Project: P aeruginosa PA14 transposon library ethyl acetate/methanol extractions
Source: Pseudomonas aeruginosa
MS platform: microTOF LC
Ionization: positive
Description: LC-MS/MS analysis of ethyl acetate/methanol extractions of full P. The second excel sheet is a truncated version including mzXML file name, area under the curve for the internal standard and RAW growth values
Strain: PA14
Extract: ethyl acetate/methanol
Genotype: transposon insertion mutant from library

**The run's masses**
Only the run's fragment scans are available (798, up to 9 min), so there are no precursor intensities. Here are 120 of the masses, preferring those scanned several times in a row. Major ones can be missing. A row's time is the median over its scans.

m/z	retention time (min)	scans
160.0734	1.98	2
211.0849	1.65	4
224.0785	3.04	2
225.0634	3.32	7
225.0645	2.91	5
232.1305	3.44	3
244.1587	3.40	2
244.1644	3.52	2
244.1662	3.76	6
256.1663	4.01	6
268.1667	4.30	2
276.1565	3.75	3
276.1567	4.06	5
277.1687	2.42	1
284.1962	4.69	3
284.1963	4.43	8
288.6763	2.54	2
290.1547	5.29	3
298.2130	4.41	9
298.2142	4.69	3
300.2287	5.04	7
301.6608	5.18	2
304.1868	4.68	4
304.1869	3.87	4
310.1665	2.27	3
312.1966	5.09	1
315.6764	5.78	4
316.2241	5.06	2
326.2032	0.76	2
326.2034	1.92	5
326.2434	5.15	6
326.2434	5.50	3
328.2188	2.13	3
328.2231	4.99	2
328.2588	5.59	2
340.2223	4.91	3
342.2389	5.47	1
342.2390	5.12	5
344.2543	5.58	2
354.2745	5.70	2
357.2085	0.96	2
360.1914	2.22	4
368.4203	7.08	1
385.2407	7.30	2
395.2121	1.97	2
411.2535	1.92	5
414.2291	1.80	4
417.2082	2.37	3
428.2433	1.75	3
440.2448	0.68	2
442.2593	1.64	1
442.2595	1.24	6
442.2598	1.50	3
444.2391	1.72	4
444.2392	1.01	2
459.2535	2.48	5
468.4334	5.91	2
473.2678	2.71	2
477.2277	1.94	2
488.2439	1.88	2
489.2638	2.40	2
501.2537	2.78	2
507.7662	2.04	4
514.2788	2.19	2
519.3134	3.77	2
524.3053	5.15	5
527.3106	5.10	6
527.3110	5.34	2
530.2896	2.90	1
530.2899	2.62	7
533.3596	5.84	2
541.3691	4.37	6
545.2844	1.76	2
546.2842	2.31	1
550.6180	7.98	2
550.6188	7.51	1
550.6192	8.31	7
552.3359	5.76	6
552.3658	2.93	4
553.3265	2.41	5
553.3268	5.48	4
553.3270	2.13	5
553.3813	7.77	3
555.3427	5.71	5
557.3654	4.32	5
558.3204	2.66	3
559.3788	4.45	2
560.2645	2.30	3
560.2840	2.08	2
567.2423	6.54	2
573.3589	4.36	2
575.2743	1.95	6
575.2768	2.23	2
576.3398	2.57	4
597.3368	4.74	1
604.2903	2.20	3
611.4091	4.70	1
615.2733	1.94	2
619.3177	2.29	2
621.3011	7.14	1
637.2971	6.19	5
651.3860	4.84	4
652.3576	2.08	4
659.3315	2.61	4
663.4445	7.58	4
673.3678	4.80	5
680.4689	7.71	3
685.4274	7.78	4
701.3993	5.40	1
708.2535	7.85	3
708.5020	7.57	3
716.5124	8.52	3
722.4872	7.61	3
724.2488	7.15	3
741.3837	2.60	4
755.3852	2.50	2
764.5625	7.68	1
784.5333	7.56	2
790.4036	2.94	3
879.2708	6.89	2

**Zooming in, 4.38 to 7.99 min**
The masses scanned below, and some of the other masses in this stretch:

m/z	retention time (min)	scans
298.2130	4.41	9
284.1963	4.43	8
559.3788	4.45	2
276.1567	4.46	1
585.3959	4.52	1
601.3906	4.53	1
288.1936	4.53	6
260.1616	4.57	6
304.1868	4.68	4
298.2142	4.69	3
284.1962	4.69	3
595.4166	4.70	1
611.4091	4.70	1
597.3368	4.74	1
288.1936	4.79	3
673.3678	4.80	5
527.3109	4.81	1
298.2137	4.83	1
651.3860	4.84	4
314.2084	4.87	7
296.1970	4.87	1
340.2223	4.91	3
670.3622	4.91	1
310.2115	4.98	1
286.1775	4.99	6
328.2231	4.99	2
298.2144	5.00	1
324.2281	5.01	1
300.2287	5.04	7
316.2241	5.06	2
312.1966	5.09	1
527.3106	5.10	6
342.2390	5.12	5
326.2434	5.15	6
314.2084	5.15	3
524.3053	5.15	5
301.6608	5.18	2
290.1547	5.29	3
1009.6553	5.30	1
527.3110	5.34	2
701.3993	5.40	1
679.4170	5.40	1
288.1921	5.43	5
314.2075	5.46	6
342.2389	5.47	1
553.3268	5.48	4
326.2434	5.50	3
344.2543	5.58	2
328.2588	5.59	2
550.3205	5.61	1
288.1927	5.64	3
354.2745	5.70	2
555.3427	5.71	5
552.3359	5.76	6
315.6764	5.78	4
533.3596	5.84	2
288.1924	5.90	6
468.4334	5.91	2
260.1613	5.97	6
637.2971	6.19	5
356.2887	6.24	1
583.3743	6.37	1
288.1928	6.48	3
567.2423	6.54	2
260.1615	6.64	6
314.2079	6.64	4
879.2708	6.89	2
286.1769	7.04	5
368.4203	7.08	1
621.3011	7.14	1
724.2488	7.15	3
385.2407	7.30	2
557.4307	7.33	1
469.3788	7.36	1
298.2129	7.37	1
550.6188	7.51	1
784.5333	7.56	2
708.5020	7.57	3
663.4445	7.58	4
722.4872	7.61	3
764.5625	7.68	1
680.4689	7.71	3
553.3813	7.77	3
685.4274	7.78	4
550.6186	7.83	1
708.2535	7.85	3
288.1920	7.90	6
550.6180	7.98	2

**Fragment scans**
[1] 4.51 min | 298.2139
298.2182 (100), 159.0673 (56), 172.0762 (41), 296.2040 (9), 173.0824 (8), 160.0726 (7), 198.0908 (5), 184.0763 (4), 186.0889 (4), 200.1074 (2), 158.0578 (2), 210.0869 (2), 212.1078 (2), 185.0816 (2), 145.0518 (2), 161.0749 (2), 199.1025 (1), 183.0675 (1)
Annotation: Tentatively CCCCCCCCC=CCc1cc(=O)c2ccccc2[nH]1 or a related isomer (C20H27NO, [M+H]+). Confidence 0.52.
Assigned peaks:
298.2182 C20H28NO+ (precursor)
198.0908 C13H12NO+
184.0763 C12H10NO+
172.0762 C11H10NO+

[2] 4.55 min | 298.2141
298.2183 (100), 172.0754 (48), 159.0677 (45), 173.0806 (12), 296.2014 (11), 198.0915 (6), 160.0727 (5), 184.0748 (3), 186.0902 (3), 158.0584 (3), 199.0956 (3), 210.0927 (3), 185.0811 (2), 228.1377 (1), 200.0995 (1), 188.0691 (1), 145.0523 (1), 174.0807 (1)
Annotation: Tentatively CCCCCCCCC=CCc1cc(=O)c2ccccc2[nH]1 or a related isomer (C20H27NO, [M+H]+). Confidence 0.52. Likely class: Quinolines and derivatives.
Assigned peaks:
298.2183 C20H28NO+ (precursor)
198.0915 C13H12NO+
186.0902 C12H12NO+
184.0748 C12H10NO+
172.0754 C11H10NO+
158.0584 C10H8NO+

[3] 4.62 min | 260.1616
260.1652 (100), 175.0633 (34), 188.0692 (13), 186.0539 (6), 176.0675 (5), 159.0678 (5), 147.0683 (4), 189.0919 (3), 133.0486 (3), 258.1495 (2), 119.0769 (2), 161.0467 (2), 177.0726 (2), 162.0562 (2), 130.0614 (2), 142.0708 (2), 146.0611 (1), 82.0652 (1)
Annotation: Ion C16H22NO2+, likely [M+H]+ of C16H21NO2; structure open. Confidence 0.75.
Assigned peaks:
260.1652 C16H22NO2+ (precursor)
189.0919 C12H13O2+ (loss of C4H9N)
188.0692 C11H10NO2+ (loss of C5H12)
162.0562 C9H8NO2+ (loss of C7H14)
146.0611 C9H8NO+
Chance of each structure for C16H21NO2 [M+H]+:
24% 2-heptyl-3-hydroxy-4(1H)-Quinolone, CCCCCCCc1nc2ccccc2c(O)c1O
76% not listed

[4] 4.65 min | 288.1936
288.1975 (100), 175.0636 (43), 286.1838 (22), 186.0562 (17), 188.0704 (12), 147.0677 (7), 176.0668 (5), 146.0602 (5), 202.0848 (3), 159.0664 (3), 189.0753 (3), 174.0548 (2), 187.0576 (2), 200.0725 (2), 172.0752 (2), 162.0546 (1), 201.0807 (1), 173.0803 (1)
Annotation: Ion formula probably C18H26NO2+. Confidence 0.80.
Assigned peaks:
288.1975 C18H26NO2+ (precursor)
202.0848 C12H12NO2+ (loss of C6H14)
188.0704 C11H10NO2+
174.0548 C10H8NO2+
172.0752 C11H10NO+
146.0602 C9H8NO+

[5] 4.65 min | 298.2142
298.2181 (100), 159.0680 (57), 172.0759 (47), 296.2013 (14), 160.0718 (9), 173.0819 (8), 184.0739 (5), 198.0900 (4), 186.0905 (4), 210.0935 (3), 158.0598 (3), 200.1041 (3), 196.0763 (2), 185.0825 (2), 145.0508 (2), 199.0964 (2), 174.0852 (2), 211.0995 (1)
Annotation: Tentatively CCCCCCCCC=CCc1cc(=O)c2ccccc2[nH]1 or a related isomer (C20H27NO, [M+H]+). Confidence 0.52. Likely class: Quinolines and derivatives.
Assigned peaks:
298.2181 C20H28NO+ (precursor)
198.0900 C13H12NO+
186.0905 C12H12NO+
172.0759 C11H10NO+
158.0598 C10H8NO+

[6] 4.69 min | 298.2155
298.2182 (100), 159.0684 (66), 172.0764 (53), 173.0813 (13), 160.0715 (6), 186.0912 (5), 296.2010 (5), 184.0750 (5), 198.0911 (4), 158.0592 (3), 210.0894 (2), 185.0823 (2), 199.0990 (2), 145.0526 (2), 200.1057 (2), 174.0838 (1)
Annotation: Tentatively CCCCCCCCC=CCc1cc(=O)c2ccccc2[nH]1 or a related isomer (C20H27NO, [M+H]+). Confidence 0.53. Likely class: Quinolines and derivatives.
Assigned peaks:
298.2182 C20H28NO+ (precursor)
198.0911 C13H12NO+
186.0912 C12H12NO+
184.0750 C12H10NO+
172.0764 C11H10NO+
158.0592 C10H8NO+

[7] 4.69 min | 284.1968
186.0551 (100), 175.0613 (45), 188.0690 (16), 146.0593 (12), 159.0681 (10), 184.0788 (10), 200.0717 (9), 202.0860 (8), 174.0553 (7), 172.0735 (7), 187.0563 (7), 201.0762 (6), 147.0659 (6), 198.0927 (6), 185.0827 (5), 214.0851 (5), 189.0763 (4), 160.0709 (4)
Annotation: Likely calcium adduct ion: CaC13H30N3O+. Confidence 0.91.

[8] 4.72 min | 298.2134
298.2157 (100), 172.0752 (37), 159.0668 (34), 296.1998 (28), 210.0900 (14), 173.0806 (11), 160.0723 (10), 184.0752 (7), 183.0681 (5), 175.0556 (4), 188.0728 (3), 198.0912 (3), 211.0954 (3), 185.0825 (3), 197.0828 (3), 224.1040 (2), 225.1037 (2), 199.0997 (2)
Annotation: Ion C20H28NO+, likely [M+H]+ of C20H27NO; structure open. Confidence 0.97. Likely class: Quinolines and derivatives.
Assigned peaks:
298.2157 C20H28NO+ (precursor)
198.0912 C13H12NO+
184.0752 C12H10NO+
172.0752 C11H10NO+

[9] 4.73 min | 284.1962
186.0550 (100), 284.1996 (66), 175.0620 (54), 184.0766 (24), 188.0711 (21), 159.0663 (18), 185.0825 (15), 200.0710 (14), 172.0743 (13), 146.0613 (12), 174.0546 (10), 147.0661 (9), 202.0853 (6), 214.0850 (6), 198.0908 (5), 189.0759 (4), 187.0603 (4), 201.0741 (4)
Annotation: Likely calcium adduct ion: CaC13H30N3O+. Confidence 0.91.

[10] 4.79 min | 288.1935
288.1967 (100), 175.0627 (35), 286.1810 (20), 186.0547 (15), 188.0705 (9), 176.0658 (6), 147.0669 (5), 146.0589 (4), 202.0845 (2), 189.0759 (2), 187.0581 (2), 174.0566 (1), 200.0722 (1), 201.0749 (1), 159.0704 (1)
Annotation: Ion formula probably C18H26NO2+. Confidence 0.80.
Assigned peaks:
288.1967 C18H26NO2+ (precursor)
202.0845 C12H12NO2+ (loss of C6H14)
188.0705 C11H10NO2+
146.0589 C9H8NO+

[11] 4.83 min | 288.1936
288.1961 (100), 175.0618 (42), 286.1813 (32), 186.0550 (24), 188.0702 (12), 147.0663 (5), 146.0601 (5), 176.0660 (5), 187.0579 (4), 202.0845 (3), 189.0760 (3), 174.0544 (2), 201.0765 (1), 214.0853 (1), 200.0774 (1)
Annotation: Ion formula probably C18H26NO2+.

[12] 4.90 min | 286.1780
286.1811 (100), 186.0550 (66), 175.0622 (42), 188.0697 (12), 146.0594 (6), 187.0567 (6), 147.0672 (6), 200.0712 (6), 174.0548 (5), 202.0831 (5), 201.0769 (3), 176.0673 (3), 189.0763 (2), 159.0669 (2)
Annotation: Likely calcium adduct ion: CaC15H29NNa+. Confidence 0.79.

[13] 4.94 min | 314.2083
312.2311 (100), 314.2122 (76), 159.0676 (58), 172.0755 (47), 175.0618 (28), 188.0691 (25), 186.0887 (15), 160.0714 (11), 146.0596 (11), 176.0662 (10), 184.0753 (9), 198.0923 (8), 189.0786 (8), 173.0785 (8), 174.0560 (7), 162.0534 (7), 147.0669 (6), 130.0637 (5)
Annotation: Ion C20H28NO2+, likely [M+H]+ of C20H27NO2; structure open. Confidence 0.95. Likely class: Quinolines and derivatives.
Assigned peaks:
314.2122 C20H28NO2+ (precursor)
198.0923 C13H12NO+
188.0691 C11H10NO2+
184.0753 C12H10NO+
174.0560 C10H8NO2+
172.0755 C11H10NO+
162.0534 C9H8NO2+
146.0596 C9H8NO+
130.0637 C9H8N+

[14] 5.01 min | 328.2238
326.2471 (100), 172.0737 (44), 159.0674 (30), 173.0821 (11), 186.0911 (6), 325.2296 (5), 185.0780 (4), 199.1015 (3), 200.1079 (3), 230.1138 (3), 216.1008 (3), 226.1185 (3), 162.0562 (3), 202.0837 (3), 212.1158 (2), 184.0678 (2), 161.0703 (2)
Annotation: Ion C21H30NO2+, likely [M+H]+ of C21H29NO2; structure open.

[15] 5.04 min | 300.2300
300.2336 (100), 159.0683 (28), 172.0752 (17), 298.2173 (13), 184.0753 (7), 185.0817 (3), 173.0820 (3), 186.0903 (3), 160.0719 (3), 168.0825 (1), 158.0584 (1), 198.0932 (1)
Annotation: Tentatively 2-Undecyl-4(1H)-quinolinone, CCCCCCCCCCCc1cc(=O)c2ccccc2[nH]1 or a related isomer (C20H29NO, [M+H]+). Confidence 0.68.
Assigned peaks:
300.2336 C20H30NO+ (precursor)
186.0903 C12H12NO+
172.0752 C11H10NO+

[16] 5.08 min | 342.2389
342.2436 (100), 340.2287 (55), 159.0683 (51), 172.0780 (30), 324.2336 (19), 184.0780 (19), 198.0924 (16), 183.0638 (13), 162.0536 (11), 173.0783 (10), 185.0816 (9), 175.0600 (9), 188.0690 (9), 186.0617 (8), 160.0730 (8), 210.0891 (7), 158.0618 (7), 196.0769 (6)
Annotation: Ion C22H32NO2+, likely [M+H]+ of C22H31NO2; structure open.

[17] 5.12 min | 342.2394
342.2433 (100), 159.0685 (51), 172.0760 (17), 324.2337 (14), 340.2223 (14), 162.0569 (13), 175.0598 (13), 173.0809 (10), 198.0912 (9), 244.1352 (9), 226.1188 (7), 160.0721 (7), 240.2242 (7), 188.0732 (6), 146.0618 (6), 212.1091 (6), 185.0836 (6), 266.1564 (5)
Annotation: Ion formula probably C22H32NO2+. Confidence 0.83.
Assigned peaks:
342.2433 C22H32NO2+ (precursor)
324.2337 C22H30NO+ (loss of H2O)
244.1352 C15H18NO2+ (loss of C7H14)
212.1091 C14H14NO+
198.0912 C13H12NO+
172.0760 C11H10NO+
146.0618 C9H8NO+

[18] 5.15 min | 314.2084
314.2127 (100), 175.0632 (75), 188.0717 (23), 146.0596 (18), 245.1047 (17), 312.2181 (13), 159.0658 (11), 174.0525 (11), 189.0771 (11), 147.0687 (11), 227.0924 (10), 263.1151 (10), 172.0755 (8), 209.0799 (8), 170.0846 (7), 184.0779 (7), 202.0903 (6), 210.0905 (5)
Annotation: Likely magnesium adduct ion: MgC16H33NOCl+. Confidence 0.64.

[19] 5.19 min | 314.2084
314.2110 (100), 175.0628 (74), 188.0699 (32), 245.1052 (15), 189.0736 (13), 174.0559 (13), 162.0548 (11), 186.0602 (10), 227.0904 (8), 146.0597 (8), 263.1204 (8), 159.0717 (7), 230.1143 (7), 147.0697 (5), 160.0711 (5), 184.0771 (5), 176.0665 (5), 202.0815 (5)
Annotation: Likely magnesium adduct ion: MgC16H33NOCl+. Confidence 0.64.

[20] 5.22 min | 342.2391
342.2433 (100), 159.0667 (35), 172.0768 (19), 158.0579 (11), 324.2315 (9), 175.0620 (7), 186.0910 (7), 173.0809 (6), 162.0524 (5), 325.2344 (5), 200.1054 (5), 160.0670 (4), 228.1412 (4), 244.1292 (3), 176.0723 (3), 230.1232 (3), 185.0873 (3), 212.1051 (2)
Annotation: Ion formula probably C22H32NO2+. Confidence 0.79.
Assigned peaks:
342.2433 C22H32NO2+ (precursor)
324.2315 C22H30NO+ (loss of H2O)
212.1051 C14H14NO+
200.1054 C13H14NO+
186.0910 C12H12NO+
176.0723 C10H10NO2+
172.0768 C11H10NO+

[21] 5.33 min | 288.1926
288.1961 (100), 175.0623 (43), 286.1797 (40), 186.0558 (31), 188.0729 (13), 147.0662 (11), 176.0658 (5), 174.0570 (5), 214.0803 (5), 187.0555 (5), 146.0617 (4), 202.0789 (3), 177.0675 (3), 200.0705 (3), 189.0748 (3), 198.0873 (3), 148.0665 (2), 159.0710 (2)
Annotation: The ion is C18H26NO2+.

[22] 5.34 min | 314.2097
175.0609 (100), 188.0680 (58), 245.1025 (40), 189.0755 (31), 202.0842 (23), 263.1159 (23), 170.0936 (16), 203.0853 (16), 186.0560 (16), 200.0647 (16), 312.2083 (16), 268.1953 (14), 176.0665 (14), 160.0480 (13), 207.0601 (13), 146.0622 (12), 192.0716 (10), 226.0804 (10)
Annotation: Ion formula probably C20H28NO2+.

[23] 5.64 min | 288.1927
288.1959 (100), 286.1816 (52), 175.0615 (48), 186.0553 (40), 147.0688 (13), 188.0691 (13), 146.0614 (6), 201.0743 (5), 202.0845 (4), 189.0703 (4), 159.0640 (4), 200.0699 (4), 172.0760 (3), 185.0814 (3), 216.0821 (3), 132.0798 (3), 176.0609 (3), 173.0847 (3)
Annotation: The ion is C18H26NO2+.

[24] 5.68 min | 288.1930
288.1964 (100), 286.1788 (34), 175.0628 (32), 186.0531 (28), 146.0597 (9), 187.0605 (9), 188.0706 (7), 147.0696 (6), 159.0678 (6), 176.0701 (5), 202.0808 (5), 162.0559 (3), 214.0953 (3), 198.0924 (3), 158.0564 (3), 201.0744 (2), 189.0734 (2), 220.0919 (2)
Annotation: The ion is C18H26NO2+.

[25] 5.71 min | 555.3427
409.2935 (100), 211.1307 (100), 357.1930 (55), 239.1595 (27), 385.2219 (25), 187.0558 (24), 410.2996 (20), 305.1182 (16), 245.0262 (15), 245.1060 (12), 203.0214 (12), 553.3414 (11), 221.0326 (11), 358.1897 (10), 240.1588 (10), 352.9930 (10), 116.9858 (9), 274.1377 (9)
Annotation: Ion formula probably C28H50NaO9+. The selected precursor is its M+2 isotope peak. Confidence 0.56.

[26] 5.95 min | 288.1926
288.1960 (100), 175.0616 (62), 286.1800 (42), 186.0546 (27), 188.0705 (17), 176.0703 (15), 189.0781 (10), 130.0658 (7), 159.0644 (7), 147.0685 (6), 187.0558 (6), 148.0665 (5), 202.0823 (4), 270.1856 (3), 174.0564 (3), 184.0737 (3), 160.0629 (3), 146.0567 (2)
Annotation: Ion formula probably C18H26NO2+. Confidence 0.80.
Assigned peaks:
288.1960 C18H26NO2+ (precursor)
270.1856 C18H24NO+ (loss of H2O)
188.0705 C11H10NO2+
176.0703 C10H10NO2+
174.0564 C10H8NO2+
130.0658 C9H8N+

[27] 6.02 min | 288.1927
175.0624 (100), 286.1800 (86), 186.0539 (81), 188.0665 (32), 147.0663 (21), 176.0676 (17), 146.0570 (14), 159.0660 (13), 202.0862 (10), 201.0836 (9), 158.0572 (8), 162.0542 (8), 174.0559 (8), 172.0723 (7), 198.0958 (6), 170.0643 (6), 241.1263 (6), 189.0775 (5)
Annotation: The ion is C18H26NO2+.

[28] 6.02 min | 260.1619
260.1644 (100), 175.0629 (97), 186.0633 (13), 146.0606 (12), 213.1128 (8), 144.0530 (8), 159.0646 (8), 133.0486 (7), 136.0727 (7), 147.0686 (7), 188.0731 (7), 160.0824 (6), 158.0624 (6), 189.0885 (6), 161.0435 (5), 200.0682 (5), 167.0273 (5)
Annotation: Tentatively 2-heptyl-3-hydroxy-4(1H)-Quinolone, CCCCCCCc1nc2ccccc2c(O)c1O (C16H21NO2, [M+H]+). Confidence 0.51.
Assigned peaks:
260.1644 C16H22NO2+ (precursor)
146.0606 C9H8NO+
Chance of each structure for C16H21NO2 [M+H]+:
51% 2-heptyl-3-hydroxy-4(1H)-Quinolone, CCCCCCCc1nc2ccccc2c(O)c1O
49% not listed

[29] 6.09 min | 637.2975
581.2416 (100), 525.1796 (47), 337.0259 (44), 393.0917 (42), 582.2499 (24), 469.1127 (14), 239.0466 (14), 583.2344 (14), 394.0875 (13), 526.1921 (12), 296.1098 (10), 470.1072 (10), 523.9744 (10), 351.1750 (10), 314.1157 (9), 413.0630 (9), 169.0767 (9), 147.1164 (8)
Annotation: [M+Na]+ of C23H46N6O13; probably Neomycin, NCC1OC(OC2C(CO)OC(OC3C(O)C(N)CC(N)C3OC3OC(CN)C(O)C(O)C3N)C2O)C(N)C(O)C1O or a near isomer. This scan alone may not settle the call. Confidence 0.72.
Assigned peaks:
581.2416 C19H38N6NaO13+ (loss of C4H8)
526.1921 C16H33N5NaO13+
525.1796 C15H30N6NaO13+
469.1127 C11H22N6NaO13+
169.0767 C11H9N2+
147.1164 C11H15+
Chance of each structure for C23H46N6O13 [M+Na]+:
42% Neomycin, NCC1OC(OC2C(CO)OC(OC3C(O)C(N)CC(N)C3OC3OC(CN)C(O)C(O)C3N)C2O)C(N)C(O)C1O
58% not listed

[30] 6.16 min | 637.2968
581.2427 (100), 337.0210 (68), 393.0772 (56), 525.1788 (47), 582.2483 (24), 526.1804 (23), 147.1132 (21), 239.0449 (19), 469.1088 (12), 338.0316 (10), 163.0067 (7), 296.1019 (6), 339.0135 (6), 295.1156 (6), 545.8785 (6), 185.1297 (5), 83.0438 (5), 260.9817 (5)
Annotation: [M+Na]+ of C23H46N6O13; probably Neomycin, NCC1OC(OC2C(CO)OC(OC3C(O)C(N)CC(N)C3OC3OC(CN)C(O)C(O)C3N)C2O)C(N)C(O)C1O or a near isomer. This scan alone may not settle the call. Confidence 0.72.
Assigned peaks:
581.2427 C19H38N6NaO13+ (loss of C4H8)
525.1788 C15H30N6NaO13+
469.1088 C11H22N6NaO13+
393.0772 C11H18N2NaO12+
Chance of each structure for C23H46N6O13 [M+Na]+:
42% Neomycin, NCC1OC(OC2C(CO)OC(OC3C(O)C(N)CC(N)C3OC3OC(CN)C(O)C(O)C3N)C2O)C(N)C(O)C1O
58% not listed

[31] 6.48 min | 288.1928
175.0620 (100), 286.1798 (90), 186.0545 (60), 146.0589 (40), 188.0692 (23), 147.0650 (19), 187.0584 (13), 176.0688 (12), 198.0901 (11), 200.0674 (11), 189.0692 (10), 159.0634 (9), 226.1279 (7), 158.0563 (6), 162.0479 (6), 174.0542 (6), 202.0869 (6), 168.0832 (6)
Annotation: The ion is C18H26NO2+.

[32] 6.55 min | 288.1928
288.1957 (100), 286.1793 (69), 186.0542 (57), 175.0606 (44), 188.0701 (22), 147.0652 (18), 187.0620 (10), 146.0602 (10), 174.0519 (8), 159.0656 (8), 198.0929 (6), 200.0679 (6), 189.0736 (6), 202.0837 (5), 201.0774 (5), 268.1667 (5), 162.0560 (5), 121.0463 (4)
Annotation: The ion is C18H26NO2+.

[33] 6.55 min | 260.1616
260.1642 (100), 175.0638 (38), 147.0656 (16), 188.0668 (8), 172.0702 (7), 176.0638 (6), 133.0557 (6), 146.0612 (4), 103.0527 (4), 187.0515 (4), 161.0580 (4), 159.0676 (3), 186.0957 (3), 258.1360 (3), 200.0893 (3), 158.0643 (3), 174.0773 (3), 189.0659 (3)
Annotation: Tentatively 2-heptyl-3-hydroxy-4(1H)-Quinolone, CCCCCCCc1nc2ccccc2c(O)c1O or a related isomer (C16H21NO2, [M+H]+). Confidence 0.51.
Assigned peaks:
260.1642 C16H22NO2+ (precursor)
161.0580 C10H9O2+ (loss of C6H13N)
146.0612 C9H8NO+
103.0527 C8H7+
Chance of each structure for C16H21NO2 [M+H]+:
36% 2-heptyl-3-hydroxy-4(1H)-Quinolone, CCCCCCCc1nc2ccccc2c(O)c1O
64% not listed

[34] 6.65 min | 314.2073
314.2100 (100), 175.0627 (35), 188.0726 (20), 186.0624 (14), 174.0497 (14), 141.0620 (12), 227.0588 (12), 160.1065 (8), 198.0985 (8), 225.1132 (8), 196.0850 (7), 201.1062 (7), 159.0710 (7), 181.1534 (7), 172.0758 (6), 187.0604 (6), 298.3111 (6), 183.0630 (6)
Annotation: Ion formula probably C15H28N3O4+. The call may need more than this one scan.

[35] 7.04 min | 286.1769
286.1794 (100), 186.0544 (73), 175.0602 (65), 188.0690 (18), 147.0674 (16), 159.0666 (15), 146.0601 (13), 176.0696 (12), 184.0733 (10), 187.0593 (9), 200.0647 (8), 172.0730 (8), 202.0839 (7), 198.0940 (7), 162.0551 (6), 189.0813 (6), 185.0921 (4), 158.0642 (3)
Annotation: Ion C18H24NO2+, likely [M+H]+ of C18H23NO2; structure open. Confidence 0.75.
Assigned peaks:
286.1794 C18H24NO2+ (precursor)
202.0839 C12H12NO2+ (loss of C6H12)
188.0690 C11H10NO2+ (loss of C7H14)
186.0544 C11H8NO2+
176.0696 C10H10NO2+
162.0551 C9H8NO2+
146.0601 C9H8NO+
Chance of each structure for C18H23NO2 [M+H]+:
19% 1-hydroxy-2-(non-1-en-1-yl)quinolin-4-one, CCCCCCCC=Cc1cc(=O)c2ccccc2n1O
4% 1-hydroxy-2-[(E)-non-2-enyl]quinolin-4-one, CCCCCCC=CCc1cc(=O)c2ccccc2n1O
77% not listed

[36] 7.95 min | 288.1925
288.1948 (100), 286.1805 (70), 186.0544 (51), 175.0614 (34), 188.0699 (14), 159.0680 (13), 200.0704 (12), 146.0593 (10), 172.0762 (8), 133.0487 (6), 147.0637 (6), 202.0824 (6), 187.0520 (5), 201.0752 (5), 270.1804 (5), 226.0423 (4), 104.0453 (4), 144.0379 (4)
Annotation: Ion formula probably C18H26NO2+.

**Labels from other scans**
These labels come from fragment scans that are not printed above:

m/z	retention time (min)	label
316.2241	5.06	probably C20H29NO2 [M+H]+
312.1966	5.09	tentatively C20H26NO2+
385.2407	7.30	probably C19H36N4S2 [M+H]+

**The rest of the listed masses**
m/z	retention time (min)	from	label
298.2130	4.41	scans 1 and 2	tentatively CCCCCCCCC=CCc1cc(=O)c2ccccc2[nH]1 or an isomer, C20H27NO [M+H]+
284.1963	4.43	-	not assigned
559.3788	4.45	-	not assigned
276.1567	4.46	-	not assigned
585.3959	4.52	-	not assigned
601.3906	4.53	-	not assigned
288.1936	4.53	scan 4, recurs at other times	tentatively C18H26NO2+ (perhaps background, or a peak's tail)
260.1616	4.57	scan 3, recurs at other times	probably C16H21NO2 [M+H]+ (perhaps background, or a peak's tail)
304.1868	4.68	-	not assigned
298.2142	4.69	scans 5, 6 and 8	tentatively CCCCCCCCC=CCc1cc(=O)c2ccccc2[nH]1 or an isomer, C20H27NO [M+H]+
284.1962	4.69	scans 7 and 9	probably a calcium adduct ion
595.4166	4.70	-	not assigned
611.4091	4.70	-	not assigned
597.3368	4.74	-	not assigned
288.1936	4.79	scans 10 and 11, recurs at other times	tentatively C18H26NO2+ (perhaps background, or a peak's tail)
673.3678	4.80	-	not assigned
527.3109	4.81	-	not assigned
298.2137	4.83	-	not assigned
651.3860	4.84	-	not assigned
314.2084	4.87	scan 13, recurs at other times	probably C20H27NO2 [M+H]+ (perhaps background, or a peak's tail)
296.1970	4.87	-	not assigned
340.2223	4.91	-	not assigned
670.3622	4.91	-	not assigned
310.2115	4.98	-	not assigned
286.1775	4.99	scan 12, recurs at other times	probably a calcium adduct ion (perhaps background, or a peak's tail)
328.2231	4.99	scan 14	probably C21H29NO2 [M+H]+
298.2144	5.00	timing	probably [M+H-H2O]+ of the molecule that gives 316.2241 (C20H29NO2)
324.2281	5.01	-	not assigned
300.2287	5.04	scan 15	tentatively 2-Undecyl-4(1H)-quinolinone or an isomer, C20H29NO [M+H]+
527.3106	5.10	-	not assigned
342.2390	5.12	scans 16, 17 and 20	probably C22H31NO2 [M+H]+
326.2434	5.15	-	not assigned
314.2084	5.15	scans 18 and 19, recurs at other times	probably a magnesium adduct ion (perhaps background, or a peak's tail)
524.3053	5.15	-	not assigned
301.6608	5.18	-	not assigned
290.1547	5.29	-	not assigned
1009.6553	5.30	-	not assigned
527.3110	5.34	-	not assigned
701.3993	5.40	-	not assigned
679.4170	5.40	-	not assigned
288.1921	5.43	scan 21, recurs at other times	probably C18H26NO2+ (perhaps background, or a peak's tail)
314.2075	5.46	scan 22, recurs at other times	tentatively C20H28NO2+ (perhaps background, or a peak's tail)
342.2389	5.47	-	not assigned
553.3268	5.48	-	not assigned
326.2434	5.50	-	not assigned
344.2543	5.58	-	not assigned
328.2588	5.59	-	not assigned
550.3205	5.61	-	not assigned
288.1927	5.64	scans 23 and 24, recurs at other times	probably C18H26NO2+ (perhaps background, or a peak's tail)
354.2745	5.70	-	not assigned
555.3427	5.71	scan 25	perhaps an isotope peak of C28H50NaO9+
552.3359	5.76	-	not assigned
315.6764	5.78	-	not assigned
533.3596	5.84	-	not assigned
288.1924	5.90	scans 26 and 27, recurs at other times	tentatively C18H26NO2+ (perhaps background, or a peak's tail)
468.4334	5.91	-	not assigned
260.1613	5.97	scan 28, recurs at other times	tentatively 2-heptyl-3-hydroxy-4(1H)-Quinolone, C16H21NO2 [M+H]+ (perhaps background, or a peak's tail)
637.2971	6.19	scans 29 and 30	likely Neomycin or an isomer, C23H46N6O13 [M+Na]+
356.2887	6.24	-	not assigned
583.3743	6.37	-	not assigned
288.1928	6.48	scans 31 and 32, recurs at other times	probably C18H26NO2+ (perhaps background, or a peak's tail)
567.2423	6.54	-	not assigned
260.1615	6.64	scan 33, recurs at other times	tentatively 2-heptyl-3-hydroxy-4(1H)-Quinolone or an isomer, C16H21NO2 [M+H]+ (perhaps background, or a peak's tail)
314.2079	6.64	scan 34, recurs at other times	tentatively C15H28N3O4+ (perhaps background, or a peak's tail)
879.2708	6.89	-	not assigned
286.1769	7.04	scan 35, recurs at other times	probably C18H23NO2 [M+H]+ (perhaps background, or a peak's tail)
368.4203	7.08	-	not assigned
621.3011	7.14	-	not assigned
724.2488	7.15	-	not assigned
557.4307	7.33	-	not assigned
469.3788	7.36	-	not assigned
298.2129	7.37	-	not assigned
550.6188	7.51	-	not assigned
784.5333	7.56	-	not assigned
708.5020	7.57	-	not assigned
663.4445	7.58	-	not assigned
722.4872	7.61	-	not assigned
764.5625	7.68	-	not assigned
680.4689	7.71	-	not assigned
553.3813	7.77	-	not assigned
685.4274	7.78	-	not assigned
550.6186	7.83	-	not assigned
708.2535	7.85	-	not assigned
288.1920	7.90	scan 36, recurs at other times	tentatively C18H26NO2+ (perhaps background, or a peak's tail)
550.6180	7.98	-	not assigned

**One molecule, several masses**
- At 5.06 min, 2 masses probably come from one molecule, C20H29NO2: 316.2241 [M+H]+ and 298.2144 [M+H-H2O]+.